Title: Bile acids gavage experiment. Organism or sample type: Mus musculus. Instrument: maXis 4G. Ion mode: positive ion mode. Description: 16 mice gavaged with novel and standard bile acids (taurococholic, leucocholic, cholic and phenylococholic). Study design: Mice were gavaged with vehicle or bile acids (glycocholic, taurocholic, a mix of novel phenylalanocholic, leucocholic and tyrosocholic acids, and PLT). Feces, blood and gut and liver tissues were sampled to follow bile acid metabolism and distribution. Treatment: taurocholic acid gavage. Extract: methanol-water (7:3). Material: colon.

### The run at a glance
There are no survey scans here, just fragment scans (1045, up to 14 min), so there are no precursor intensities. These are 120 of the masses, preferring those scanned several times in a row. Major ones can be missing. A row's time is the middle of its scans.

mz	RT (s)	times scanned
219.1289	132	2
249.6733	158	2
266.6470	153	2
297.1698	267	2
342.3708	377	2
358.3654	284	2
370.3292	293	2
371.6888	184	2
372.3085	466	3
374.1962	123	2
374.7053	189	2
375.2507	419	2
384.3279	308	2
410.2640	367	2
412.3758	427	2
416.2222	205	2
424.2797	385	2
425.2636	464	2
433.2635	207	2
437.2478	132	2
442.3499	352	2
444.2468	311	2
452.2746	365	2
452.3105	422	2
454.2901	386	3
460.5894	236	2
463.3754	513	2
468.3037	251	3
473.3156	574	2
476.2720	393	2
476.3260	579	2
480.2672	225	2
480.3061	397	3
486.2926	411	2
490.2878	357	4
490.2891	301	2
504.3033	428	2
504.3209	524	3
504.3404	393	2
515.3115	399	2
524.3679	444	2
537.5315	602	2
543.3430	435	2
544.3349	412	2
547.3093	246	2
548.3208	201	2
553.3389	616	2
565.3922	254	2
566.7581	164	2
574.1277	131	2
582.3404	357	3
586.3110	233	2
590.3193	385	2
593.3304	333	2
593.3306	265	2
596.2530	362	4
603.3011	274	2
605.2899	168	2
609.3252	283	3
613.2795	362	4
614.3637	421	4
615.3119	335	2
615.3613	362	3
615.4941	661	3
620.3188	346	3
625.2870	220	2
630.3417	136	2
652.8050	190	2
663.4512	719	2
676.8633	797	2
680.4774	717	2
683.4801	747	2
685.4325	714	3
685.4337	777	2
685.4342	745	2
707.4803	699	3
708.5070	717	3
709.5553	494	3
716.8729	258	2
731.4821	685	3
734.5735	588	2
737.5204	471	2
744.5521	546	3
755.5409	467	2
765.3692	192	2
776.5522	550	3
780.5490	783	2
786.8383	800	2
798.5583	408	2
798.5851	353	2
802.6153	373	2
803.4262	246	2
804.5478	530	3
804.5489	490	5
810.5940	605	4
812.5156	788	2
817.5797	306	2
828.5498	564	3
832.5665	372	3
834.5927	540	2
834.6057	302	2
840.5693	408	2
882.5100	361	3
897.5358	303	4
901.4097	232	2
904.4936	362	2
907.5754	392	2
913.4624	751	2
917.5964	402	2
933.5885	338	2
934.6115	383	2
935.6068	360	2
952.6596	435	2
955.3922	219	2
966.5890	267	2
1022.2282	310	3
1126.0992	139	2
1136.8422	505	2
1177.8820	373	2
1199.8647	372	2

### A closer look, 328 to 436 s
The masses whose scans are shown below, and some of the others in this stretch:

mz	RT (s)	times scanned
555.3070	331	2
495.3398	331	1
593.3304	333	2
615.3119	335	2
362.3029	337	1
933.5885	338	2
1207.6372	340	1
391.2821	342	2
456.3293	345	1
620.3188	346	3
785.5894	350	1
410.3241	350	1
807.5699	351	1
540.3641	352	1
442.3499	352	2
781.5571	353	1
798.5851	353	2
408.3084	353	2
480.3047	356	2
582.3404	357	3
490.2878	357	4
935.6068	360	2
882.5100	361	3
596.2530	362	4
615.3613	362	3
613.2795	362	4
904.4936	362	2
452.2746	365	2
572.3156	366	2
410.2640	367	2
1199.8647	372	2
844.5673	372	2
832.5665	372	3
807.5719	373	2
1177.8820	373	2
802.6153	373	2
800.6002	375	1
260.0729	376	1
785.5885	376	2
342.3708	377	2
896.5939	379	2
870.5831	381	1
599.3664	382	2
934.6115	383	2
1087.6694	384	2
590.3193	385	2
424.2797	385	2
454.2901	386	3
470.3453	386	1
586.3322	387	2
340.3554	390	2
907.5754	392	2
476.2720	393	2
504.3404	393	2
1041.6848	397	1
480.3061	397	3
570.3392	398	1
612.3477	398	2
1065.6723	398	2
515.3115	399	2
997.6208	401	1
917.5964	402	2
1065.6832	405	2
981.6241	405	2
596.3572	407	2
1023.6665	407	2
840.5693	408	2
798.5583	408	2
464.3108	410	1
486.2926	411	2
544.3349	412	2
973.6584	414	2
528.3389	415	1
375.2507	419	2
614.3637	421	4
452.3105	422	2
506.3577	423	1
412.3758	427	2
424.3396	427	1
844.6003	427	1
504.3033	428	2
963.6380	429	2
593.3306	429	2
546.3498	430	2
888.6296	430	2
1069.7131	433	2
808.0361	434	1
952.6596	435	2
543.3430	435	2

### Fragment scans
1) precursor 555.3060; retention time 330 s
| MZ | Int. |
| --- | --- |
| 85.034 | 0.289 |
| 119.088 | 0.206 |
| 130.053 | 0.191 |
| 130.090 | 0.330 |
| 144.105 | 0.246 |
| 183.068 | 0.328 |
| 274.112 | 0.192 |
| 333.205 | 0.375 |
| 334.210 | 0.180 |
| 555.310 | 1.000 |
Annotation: Ion formula probably C26H48N2NaO7S+. This ion alone may not settle the call.

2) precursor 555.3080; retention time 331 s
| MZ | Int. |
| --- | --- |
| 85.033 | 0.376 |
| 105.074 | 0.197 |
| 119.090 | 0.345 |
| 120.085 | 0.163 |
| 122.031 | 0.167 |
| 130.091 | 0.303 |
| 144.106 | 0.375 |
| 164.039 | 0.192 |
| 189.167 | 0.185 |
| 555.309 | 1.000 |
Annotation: Unknown.

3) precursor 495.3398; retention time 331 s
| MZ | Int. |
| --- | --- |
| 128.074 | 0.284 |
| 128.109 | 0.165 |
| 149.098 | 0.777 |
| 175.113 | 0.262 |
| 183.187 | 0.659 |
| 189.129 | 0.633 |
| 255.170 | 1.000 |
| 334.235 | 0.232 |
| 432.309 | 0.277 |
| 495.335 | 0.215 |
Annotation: Ion formula probably C27H47N2O6+. This scan alone may not settle the call.
Peak assignments: 189.129 C13H17O+; 183.187 C11H23N2+; 175.113 C12H15O+; 149.098 C10H13O+

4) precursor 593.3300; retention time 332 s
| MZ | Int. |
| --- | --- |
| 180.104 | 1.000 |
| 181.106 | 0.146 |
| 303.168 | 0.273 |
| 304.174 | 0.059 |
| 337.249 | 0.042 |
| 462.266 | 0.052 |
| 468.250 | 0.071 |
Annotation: Tentatively Urobilinogen, CCC1=C(C)C(Cc2[nH]c(Cc3[nH]c(CC4NC(=O)C(C)=C4CC)c(C)c3CCC(=O)O)c(CCC(=O)O)c2C)NC1=O (C33H44N4O6, [M+H]+). Class: Tetrapyrroles and derivatives.
Peak assignments: 468.250 C26H34N3O5+ loss of C7H11NO; 462.266 C29H36NO4+ loss of C4H9N3O2; 337.249 C19H33N2O3+; 303.168 C12H23N4O5+; 180.104 C10H14NO2+
Structure candidates for C33H44N4O6 [M+H]+, most likely first: Urobilinogen, CCC1=C(C)C(Cc2[nH]c(Cc3[nH]c(CC4NC(=O)C(C)=C4CC)c(C)c3CCC(=O)O)c(CCC(=O)O)c2C)NC1=O: 63%; CCC1=C(C)C(Cc2[nH]c(Cc3[nH]c(CC4NC(=O)C(CC)=C4C)c(C)c3CCC(=O)O)c(CCC(=O)O)c2C)NC1=O: 6%; other: 31%

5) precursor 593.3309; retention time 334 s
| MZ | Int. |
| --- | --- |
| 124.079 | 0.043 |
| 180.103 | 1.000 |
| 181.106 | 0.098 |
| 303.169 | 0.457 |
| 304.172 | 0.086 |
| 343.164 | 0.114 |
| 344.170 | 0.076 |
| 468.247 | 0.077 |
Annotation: Tentatively Urobilinogen, CCC1=C(C)C(Cc2[nH]c(Cc3[nH]c(CC4NC(=O)C(C)=C4CC)c(C)c3CCC(=O)O)c(CCC(=O)O)c2C)NC1=O (C33H44N4O6, [M+H]+). Class: Tetrapyrroles and derivatives.
Peak assignments: 343.164 C14H23N4O6+; 180.103 C10H14NO2+
Structure candidates for C33H44N4O6 [M+H]+, most likely first: Urobilinogen, CCC1=C(C)C(Cc2[nH]c(Cc3[nH]c(CC4NC(=O)C(C)=C4CC)c(C)c3CCC(=O)O)c(CCC(=O)O)c2C)NC1=O: 65%; CCC1=C(C)C(Cc2[nH]c(Cc3[nH]c(CC4NC(=O)C(CC)=C4C)c(C)c3CCC(=O)O)c(CCC(=O)O)c2C)NC1=O: 6%; other: 29%

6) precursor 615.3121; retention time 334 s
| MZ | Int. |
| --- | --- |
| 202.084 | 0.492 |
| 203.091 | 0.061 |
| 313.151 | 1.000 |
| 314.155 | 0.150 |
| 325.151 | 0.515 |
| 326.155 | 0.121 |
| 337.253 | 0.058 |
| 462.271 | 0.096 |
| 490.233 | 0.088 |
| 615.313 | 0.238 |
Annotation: Comes out with scan 4, and together they fit one molecule, C33H44N4O6, as [M+H]+ there and [M+Na]+ here. [M+Na]+ of C33H44N4O6, probably Urobilinogen, CCC1=C(C)C(Cc2[nH]c(Cc3[nH]c(CC4NC(=O)C(C)=C4CC)c(C)c3CCC(=O)O)c(CCC(=O)O)c2C)NC1=O.
Peak assignments: 615.313 C33H44N4NaO6+ precursor; 490.233 C26H33N3NaO5+ loss of C7H11NO; 325.151 C12H22N4NaO5+; 202.084 C10H13NNaO2+
Structure candidates for C33H44N4O6 [M+Na]+, most likely first: Urobilinogen, CCC1=C(C)C(Cc2[nH]c(Cc3[nH]c(CC4NC(=O)C(C)=C4CC)c(C)c3CCC(=O)O)c(CCC(=O)O)c2C)NC1=O: 71%; CCC1=C(C)C(Cc2[nH]c(Cc3[nH]c(CC4NC(=O)C(CC)=C4C)c(C)c3CCC(=O)O)c(CCC(=O)O)c2C)NC1=O: 8%; other: 21%

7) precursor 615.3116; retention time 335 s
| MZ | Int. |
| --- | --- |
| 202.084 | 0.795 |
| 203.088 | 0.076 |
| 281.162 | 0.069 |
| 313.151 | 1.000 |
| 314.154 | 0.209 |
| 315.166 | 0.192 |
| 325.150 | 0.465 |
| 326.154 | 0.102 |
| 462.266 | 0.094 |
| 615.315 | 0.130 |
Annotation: Appears at about the same time as scan 4, and the two masses fit one molecule, C33H44N4O6, as [M+H]+ there and [M+Na]+ here. Tentatively Urobilinogen, CCC1=C(C)C(Cc2[nH]c(Cc3[nH]c(CC4NC(=O)C(C)=C4CC)c(C)c3CCC(=O)O)c(CCC(=O)O)c2C)NC1=O (C33H44N4O6, [M+Na]+).
Peak assignments: 615.315 C33H44N4NaO6+ precursor; 462.266 C29H36NO4+ loss of C4H8N3NaO2; 325.150 C12H22N4NaO5+; 315.166 C11H24N4NaO5+; 281.162 C13H21N4O3+
Structure candidates for C33H44N4O6 [M+Na]+, most likely first: Urobilinogen, CCC1=C(C)C(Cc2[nH]c(Cc3[nH]c(CC4NC(=O)C(C)=C4CC)c(C)c3CCC(=O)O)c(CCC(=O)O)c2C)NC1=O: 56%; CCC1=C(C)C(Cc2[nH]c(Cc3[nH]c(CC4NC(=O)C(CC)=C4C)c(C)c3CCC(=O)O)c(CCC(=O)O)c2C)NC1=O: 16%; other: 28%

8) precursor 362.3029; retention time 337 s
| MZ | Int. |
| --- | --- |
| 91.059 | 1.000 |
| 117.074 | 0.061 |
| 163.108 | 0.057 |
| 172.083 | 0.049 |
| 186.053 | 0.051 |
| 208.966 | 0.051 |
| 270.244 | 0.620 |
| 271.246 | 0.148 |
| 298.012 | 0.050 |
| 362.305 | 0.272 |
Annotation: Ion formula probably C23H40NO2+. This scan alone may not settle the call. Much of the strong signal is not assigned to this ion.

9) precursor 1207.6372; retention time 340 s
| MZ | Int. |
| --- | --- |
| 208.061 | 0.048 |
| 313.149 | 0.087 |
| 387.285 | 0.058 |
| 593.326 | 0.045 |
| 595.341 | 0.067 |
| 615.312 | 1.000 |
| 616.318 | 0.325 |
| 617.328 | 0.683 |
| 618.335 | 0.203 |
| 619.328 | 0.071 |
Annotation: The ion is C66H88N8NaO12+. Much of the strong signal is not assigned to this ion.

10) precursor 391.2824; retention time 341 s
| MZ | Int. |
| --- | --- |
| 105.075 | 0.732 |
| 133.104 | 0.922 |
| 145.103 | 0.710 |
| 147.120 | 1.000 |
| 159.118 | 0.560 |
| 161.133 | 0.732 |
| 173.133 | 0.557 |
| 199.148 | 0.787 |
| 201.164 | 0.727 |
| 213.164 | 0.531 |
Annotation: The ion is C24H39O4+. This scan alone may not settle the call.

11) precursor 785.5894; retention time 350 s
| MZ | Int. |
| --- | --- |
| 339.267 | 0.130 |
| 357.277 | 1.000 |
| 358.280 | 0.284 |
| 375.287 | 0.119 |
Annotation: The ion is C48H81O8+. This scan alone may not settle the call.

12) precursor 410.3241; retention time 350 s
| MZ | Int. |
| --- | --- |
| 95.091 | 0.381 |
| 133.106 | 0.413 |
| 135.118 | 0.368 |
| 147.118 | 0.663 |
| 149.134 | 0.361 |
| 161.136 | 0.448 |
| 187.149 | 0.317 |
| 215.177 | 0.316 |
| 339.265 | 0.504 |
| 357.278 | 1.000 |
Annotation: The ion is C24H44NO4+. This scan alone may not settle the call.

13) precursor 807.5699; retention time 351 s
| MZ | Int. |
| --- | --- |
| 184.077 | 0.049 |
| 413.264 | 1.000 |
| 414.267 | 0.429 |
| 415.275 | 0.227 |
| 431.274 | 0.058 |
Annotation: The ion is C48H80NaO8+. This scan alone may not settle the call.

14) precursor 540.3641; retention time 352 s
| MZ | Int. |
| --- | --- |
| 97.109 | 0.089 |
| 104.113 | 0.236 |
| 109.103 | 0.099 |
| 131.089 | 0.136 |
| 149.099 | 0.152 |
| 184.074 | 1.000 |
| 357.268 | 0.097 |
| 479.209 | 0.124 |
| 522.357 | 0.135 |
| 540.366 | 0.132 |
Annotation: The ion is C26H55NO8P+. This scan alone may not settle the call.
Peak assignments: 540.366 C26H55NO8P+ precursor; 522.357 C26H53NO7P+ loss of H2O; 184.074 C5H15NO4P+

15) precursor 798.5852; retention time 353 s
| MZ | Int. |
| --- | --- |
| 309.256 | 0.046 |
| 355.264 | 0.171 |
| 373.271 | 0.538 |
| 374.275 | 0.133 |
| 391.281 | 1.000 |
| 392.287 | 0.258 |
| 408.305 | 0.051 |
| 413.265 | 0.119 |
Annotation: Ion formula probably C48H80NO8+. This ion alone may not settle the call.

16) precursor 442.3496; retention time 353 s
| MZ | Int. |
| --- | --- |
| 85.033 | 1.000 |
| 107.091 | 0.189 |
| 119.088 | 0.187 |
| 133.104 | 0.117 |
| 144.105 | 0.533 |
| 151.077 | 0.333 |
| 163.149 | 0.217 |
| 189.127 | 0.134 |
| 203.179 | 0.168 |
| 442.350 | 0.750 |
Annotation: By mass alone: 163.149 C12H19+.

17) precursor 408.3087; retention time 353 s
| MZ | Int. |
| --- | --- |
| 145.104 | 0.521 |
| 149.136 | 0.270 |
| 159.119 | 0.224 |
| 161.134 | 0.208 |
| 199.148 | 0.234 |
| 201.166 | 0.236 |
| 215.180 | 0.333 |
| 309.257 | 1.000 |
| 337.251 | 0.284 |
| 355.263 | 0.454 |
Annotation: The ion is C24H42NO4+. This scan alone may not settle the call.

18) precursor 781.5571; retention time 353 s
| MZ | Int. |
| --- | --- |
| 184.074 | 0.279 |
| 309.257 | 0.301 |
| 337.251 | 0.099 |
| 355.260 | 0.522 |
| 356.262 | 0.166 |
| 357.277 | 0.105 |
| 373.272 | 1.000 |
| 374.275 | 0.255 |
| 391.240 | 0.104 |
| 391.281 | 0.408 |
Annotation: The ion is C48H77O8+. This scan alone may not settle the call.

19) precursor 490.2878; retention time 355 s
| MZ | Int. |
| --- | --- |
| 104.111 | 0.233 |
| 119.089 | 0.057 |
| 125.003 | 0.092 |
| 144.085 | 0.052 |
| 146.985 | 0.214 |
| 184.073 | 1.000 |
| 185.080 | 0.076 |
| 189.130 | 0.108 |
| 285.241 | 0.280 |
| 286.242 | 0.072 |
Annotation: Ion formula probably C22H46NNaO7P+.
Peak assignments: 185.080 C7H14NaO4+; 146.985 C4H4O4P+

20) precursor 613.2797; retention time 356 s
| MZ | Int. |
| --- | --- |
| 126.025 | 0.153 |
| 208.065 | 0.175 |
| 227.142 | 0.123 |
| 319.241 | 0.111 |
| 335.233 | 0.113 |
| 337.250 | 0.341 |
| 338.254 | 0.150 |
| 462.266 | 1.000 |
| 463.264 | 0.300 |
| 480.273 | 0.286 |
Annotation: [M+NH4]+ of C26H45NO10S2; a weak lead is 3-Sulfocholyltaurine, CC(CCC(=O)NCCS(=O)(=O)O)C1CCC2C3C(O)CC4CC(OS(=O)(=O)O)CCC4(C)C3CC(O)C12C or something close to it. Class: Steroids and steroid derivatives. This scan alone may not settle the call.
Peak assignments: 463.264 C25H39N2O4S+; 337.250 C19H33N2O3+; 208.065 C7H14NO4S+; 126.025 C5H6N2S+•
Structure candidates for C26H45NO10S2 [M+NH4]+, most likely first: 3-Sulfocholyltaurine, CC(CCC(=O)NCCS(=O)(=O)O)C1CCC2C3C(O)CC4CC(OS(=O)(=O)O)CCC4(C)C3CC(O)C12C: 25%; CC(CCC(=O)NCCS(=O)(=O)O)C1CCC2C3C(OS(=O)(=O)O)CC4CC(O)CCC4(C)C3CC(O)C12C: 12%; CC(CCC(=O)NCCS(=O)(=O)O)C1CCC2C3C(O)CC4CC(O)CCC4(C)C3CC(OS(=O)(=O)O)C12C (in silico): 3%; other: 60%

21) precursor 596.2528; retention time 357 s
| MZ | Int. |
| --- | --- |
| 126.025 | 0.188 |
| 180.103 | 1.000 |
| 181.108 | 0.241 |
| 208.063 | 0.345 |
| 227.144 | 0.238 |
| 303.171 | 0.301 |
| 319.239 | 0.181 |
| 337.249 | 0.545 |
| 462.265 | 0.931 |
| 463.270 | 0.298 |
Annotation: Elutes with scan 20, and together they fit one molecule, C26H45NO10S2, as [M+NH4]+ there and [M+H]+ here. [M+H]+ of C26H45NO10S2; a weak lead is 3-Sulfocholyltaurine, CC(CCC(=O)NCCS(=O)(=O)O)C1CCC2C3C(O)CC4CC(OS(=O)(=O)O)CCC4(C)C3CC(O)C12C or something close to it. Class: Steroids and steroid derivatives.
Peak assignments: 227.144 C16H19O+; 208.063 C10H10NO4+; 180.103 C10H14NO2+
Structure candidates for C26H45NO10S2 [M+H]+, most likely first: 3-Sulfocholyltaurine, CC(CCC(=O)NCCS(=O)(=O)O)C1CCC2C3C(O)CC4CC(OS(=O)(=O)O)CCC4(C)C3CC(O)C12C: 34%; CC(CCC(=O)NCCS(=O)(=O)O)C1CCC2C3C(OS(=O)(=O)O)CC4CC(O)CCC4(C)C3CC(O)C12C: 6%; other: 60%

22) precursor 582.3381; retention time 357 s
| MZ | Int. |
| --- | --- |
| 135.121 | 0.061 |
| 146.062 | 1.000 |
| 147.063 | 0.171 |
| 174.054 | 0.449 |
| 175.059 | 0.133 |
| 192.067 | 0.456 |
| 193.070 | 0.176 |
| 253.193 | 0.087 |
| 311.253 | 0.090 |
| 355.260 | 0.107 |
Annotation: Ion C34H48NO7+, likely [M+H]+ of C34H47NO7; structure open. Class: Steroids and steroid derivatives. This scan alone may not settle the call.
Peak assignments: 192.067 C10H10NO3+; 146.062 C9H8NO+
Structure candidates for C34H47NO7 [M+H]+, most likely first: CC(CCC(=O)O)C1CCC2C3C(O)CC4CC(OC(=O)CC5C(=O)Nc6ccccc65)CCC4(C)C3CC(O)C12C (in silico): 13%; other: 87%

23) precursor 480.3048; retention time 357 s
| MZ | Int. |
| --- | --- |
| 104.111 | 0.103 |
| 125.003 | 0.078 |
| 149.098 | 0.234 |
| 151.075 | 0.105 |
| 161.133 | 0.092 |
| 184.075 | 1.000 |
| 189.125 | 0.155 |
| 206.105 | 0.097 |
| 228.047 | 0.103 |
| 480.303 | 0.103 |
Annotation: Ion C23H47NO7P+, likely [M+H]+ of C23H46NO7P; structure open. Class: Glycerophospholipids. This scan alone may not settle the call.
Peak assignments: 184.075 C5H15NO4P+; 161.133 C12H17+

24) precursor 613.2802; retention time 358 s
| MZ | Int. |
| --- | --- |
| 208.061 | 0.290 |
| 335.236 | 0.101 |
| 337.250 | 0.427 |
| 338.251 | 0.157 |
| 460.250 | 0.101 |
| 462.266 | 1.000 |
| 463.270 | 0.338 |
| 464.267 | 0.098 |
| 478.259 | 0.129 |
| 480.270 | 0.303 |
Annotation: [M+NH4]+ of C26H45NO10S2; a weak lead is 3-Sulfocholyltaurine, CC(CCC(=O)NCCS(=O)(=O)O)C1CCC2C3C(O)CC4CC(OS(=O)(=O)O)CCC4(C)C3CC(O)C12C or something close to it. This scan alone may not settle the call.
Peak assignments: 464.267 C25H38NO7+; 460.250 C23H40O7S+•; 337.250 C19H33N2O3+; 208.061 C10H10NO4+
Structure candidates for C26H45NO10S2 [M+NH4]+, most likely first: 3-Sulfocholyltaurine, CC(CCC(=O)NCCS(=O)(=O)O)C1CCC2C3C(O)CC4CC(OS(=O)(=O)O)CCC4(C)C3CC(O)C12C: 22%; CC(CCC(=O)NCCS(=O)(=O)O)C1CCC2C3C(OS(=O)(=O)O)CC4CC(O)CCC4(C)C3CC(O)C12C: 11%; other: 67%

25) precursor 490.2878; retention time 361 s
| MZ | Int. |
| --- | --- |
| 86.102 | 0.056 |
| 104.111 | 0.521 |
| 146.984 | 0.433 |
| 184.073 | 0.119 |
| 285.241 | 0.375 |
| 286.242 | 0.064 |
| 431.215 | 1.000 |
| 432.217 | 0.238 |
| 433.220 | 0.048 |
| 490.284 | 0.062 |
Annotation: The ion is C22H46NNaO7P+. This scan alone may not settle the call.

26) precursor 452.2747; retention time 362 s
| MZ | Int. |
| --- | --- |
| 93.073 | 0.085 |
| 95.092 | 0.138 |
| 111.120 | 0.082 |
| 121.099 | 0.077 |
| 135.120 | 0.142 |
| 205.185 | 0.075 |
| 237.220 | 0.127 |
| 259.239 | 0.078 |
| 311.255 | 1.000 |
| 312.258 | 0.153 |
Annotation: The ion is C21H43NO7P+.

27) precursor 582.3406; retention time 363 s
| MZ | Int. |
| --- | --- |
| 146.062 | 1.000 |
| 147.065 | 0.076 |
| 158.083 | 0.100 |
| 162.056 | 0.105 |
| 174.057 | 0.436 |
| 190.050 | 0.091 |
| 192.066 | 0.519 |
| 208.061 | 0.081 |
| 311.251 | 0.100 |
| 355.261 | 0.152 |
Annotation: The ion is C34H48NO7+. This scan alone may not settle the call. Much of the strong signal is not assigned to this ion.

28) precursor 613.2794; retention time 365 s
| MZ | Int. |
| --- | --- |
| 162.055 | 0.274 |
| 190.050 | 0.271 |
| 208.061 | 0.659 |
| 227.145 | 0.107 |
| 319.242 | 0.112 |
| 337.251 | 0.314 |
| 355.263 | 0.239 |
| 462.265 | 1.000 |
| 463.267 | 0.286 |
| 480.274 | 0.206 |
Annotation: The ion is C26H49N2O10S2+. Class: Steroids and steroid derivatives. This scan alone may not settle the call.
Peak assignments: 337.251 C19H33N2O3+; 319.242 C16H35N2O2S+; 227.145 C16H19O+; 208.061 C10H10NO4+; 190.050 C10H8NO3+; 162.055 C9H8NO2+

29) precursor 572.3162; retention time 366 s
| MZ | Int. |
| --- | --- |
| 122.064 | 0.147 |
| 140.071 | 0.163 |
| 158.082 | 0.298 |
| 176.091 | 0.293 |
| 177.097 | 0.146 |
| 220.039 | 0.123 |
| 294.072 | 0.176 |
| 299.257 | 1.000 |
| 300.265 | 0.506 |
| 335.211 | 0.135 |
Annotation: By mass alone: 158.082 C7H12NO3+, 140.071 C7H10NO2+.

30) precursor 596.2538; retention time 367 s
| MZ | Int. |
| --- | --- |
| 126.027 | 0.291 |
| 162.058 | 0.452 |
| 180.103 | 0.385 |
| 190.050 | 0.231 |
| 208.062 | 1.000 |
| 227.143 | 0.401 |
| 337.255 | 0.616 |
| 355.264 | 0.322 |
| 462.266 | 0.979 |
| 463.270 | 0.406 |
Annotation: Appears at about the same time as scan 20, and together they fit one molecule, C26H45NO10S2, as [M+NH4]+ there and [M+H]+ here. The ion is then C26H46NO10S2+.
Peak assignments: 355.264 C24H35O2+; 337.255 C24H33O+; 208.062 C10H10NO4+; 190.050 C10H8NO3+; 180.103 C10H14NO2+
Structure candidates for C26H45NO10S2 [M+H]+, most likely first: 3-Sulfocholyltaurine, CC(CCC(=O)NCCS(=O)(=O)O)C1CCC2C3C(O)CC4CC(OS(=O)(=O)O)CCC4(C)C3CC(O)C12C: 13%; CC(CCC(=O)NCCS(=O)(=O)O)C1C(O)CC2C3C(O)CC4CC(OS(=O)(=O)O)CCC4(C)C3CCC21C (in silico): 8%; other: 79%

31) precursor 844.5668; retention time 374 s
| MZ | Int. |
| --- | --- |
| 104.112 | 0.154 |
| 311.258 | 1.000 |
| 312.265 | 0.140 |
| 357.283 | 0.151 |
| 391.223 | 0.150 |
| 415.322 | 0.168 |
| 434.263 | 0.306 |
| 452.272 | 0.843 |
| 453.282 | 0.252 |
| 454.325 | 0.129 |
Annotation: Not annotated.

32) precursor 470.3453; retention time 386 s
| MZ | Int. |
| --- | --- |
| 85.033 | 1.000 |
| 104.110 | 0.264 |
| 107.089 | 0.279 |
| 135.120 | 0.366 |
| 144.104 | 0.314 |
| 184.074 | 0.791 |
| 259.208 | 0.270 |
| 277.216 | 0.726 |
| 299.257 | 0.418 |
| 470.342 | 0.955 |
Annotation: No confident match or formula.

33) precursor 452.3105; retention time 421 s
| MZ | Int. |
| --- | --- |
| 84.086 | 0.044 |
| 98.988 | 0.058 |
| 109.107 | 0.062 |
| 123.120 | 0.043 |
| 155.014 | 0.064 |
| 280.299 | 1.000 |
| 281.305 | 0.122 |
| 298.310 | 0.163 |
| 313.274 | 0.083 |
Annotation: The ion is C22H47NO6P+. This scan alone may not settle the call.

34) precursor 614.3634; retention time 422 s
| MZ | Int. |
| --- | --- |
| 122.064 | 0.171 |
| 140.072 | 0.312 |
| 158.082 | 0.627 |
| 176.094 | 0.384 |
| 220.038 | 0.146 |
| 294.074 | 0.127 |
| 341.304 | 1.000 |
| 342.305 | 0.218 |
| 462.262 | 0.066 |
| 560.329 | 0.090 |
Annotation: Ion formula probably C28H57NO11P+. This ion alone may not settle the call.

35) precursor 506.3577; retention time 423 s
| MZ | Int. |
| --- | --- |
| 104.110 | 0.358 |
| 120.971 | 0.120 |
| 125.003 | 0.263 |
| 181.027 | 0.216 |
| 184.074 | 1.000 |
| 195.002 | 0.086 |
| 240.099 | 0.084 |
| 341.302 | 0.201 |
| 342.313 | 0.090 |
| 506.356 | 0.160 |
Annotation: Ion C26H53NO6P+, likely [M+H]+ of C26H52NO6P; structure open. This scan alone may not settle the call.
Peak assignments: 184.074 C5H15NO4P+; 181.027 C5H10O5P+

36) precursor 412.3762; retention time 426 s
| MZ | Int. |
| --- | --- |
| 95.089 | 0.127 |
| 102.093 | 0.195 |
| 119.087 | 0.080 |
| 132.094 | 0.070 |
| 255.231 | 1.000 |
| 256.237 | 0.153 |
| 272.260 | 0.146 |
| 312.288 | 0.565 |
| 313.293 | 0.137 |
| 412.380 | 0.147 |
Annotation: The ion is C25H50NO3+. This scan alone may not settle the call.

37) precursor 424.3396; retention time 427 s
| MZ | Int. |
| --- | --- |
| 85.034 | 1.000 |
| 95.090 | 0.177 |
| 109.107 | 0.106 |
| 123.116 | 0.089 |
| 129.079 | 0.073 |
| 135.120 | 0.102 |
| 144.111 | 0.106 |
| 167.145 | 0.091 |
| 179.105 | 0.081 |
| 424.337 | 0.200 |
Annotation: The ion is C25H46NO4+. Much of the strong signal is not assigned to this ion.

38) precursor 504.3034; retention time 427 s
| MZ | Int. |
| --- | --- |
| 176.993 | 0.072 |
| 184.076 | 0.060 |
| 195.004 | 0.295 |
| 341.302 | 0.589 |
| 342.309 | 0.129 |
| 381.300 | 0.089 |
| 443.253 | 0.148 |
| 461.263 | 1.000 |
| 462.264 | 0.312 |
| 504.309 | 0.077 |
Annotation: The ion is C23H48NNaO7P+. This scan alone may not settle the call.

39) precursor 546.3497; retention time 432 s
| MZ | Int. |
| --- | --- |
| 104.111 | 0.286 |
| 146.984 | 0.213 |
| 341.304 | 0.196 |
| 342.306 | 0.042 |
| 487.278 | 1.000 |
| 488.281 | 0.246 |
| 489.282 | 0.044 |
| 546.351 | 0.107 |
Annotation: The ion is C26H54NNaO7P+. This scan alone may not settle the call.

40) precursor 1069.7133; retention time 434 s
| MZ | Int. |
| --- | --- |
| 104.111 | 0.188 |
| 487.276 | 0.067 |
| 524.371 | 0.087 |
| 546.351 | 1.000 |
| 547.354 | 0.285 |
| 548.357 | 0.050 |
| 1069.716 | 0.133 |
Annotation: Ion formula probably C52H108N2NaO14P2+. This ion alone may not settle the call. Much of the strong signal is not assigned to this ion.

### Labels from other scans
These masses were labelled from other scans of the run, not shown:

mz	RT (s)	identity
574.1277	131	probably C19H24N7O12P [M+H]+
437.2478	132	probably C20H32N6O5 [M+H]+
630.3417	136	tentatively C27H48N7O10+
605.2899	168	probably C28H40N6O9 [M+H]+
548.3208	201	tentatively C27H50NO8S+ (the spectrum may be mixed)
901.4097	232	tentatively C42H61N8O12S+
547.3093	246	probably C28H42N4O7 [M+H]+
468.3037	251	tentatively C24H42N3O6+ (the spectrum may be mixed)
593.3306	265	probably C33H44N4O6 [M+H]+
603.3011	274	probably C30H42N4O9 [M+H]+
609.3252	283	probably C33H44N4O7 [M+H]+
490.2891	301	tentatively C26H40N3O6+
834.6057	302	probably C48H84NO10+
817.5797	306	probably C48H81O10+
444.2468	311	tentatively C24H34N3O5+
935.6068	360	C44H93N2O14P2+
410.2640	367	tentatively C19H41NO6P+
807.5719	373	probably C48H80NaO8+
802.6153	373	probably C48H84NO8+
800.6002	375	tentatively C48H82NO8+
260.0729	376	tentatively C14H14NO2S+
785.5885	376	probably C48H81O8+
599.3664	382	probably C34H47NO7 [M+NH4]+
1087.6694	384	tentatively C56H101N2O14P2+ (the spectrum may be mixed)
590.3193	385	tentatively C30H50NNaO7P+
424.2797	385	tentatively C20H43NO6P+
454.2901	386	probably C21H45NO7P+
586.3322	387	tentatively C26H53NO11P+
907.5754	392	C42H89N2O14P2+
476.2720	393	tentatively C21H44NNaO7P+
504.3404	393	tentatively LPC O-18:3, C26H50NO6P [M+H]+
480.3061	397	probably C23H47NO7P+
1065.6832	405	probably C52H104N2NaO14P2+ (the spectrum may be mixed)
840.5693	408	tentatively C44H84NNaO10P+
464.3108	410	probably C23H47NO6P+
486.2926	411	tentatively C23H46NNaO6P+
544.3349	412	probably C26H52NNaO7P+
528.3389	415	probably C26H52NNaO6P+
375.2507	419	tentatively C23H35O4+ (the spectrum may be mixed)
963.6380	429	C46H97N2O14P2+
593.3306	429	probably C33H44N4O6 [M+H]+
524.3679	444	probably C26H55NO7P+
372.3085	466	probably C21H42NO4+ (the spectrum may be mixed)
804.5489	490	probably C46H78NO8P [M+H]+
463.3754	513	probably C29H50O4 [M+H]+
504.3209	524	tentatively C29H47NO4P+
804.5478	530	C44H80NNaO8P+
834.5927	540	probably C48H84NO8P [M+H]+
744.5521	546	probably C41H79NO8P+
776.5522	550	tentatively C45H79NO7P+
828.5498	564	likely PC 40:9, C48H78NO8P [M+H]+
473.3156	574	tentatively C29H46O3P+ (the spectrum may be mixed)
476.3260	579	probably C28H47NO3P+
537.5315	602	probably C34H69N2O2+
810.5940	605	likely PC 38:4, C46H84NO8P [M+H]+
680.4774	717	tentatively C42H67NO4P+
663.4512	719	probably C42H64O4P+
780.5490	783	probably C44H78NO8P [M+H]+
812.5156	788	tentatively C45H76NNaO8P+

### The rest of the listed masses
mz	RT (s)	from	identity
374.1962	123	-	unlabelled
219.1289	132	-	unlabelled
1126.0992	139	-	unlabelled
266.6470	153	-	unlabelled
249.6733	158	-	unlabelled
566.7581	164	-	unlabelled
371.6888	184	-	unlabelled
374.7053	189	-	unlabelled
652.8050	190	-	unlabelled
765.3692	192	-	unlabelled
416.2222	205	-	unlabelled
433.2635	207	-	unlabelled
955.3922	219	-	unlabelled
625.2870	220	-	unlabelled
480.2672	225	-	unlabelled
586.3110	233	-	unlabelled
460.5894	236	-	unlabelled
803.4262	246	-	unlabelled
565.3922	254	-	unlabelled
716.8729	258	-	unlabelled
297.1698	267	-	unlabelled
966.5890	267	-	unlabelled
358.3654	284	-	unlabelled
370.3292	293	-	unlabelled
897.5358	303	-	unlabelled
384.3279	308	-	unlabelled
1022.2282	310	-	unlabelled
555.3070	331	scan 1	tentatively C26H48N2NaO7S+
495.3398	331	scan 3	tentatively C27H47N2O6+
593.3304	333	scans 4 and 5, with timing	probably [M+H]+ of the molecule that gives 615.3119 (likely Urobilinogen)
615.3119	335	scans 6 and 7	likely Urobilinogen, C33H44N4O6 [M+Na]+
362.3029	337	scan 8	tentatively C23H40NO2+ (the spectrum may be mixed)
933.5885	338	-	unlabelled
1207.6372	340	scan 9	probably C66H88N8NaO12+ (the spectrum may be mixed)
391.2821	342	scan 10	probably C24H39O4+
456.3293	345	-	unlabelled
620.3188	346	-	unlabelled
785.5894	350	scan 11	probably C48H81O8+
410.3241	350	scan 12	probably C24H44NO4+
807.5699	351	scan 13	probably C48H80NaO8+
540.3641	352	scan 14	probably C26H55NO8P+
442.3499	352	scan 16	unlabelled
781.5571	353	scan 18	probably C48H77O8+
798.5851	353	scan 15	tentatively C48H80NO8+
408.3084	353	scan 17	probably C24H42NO4+
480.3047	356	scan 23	probably C23H46NO7P [M+H]+
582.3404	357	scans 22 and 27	probably C34H47NO7 [M+H]+
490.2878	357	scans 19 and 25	tentatively C22H46NNaO7P+
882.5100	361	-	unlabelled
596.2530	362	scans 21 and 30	tentatively 3-Sulfocholyltaurine or an isomer, C26H45NO10S2 [M+H]+
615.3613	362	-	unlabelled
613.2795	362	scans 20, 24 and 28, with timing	probably [M+NH4]+ of the molecule that gives 596.2530 (tentatively 3-Sulfocholyltaurine or an isomer)
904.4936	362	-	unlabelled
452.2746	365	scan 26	probably C21H43NO7P+
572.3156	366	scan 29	unlabelled
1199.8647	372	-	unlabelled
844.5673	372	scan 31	unlabelled
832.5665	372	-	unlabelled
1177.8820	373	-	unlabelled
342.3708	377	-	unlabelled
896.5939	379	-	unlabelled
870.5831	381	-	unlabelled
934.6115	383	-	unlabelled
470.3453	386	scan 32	unlabelled
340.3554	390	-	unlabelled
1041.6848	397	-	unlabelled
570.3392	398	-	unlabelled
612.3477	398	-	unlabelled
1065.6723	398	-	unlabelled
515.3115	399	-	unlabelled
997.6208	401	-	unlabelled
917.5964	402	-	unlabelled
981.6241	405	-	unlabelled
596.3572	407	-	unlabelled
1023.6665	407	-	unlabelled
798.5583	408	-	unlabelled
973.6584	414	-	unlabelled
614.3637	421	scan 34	tentatively C28H57NO11P+
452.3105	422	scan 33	probably C22H47NO6P+
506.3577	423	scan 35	probably C26H52NO6P [M+H]+
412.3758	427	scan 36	probably C25H50NO3+
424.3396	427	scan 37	probably C25H46NO4+ (the spectrum may be mixed)
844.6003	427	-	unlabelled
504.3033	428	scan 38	probably C23H48NNaO7P+
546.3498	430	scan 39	probably C26H54NNaO7P+
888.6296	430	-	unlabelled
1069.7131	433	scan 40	tentatively C52H108N2NaO14P2+ (the spectrum may be mixed)
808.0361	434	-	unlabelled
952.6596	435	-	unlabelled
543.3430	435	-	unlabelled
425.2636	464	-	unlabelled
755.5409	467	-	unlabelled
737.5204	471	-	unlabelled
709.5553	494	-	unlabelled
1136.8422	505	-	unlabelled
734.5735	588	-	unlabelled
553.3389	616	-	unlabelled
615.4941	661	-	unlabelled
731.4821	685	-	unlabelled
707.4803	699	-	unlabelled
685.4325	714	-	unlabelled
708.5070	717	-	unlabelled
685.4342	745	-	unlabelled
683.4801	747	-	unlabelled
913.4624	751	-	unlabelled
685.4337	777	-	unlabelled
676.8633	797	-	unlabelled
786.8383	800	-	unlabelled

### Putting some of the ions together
- At 335 s, 2 masses probably come from one molecule, likely Urobilinogen (C33H44N4O6): 615.3119 [M+Na]+ and 593.3304 [M+H]+.
- At 362 s, 2 masses probably come from one molecule, tentatively 3-Sulfocholyltaurine or an isomer (C26H45NO10S2): 596.2530 [M+H]+ and 613.2795 [M+NH4]+.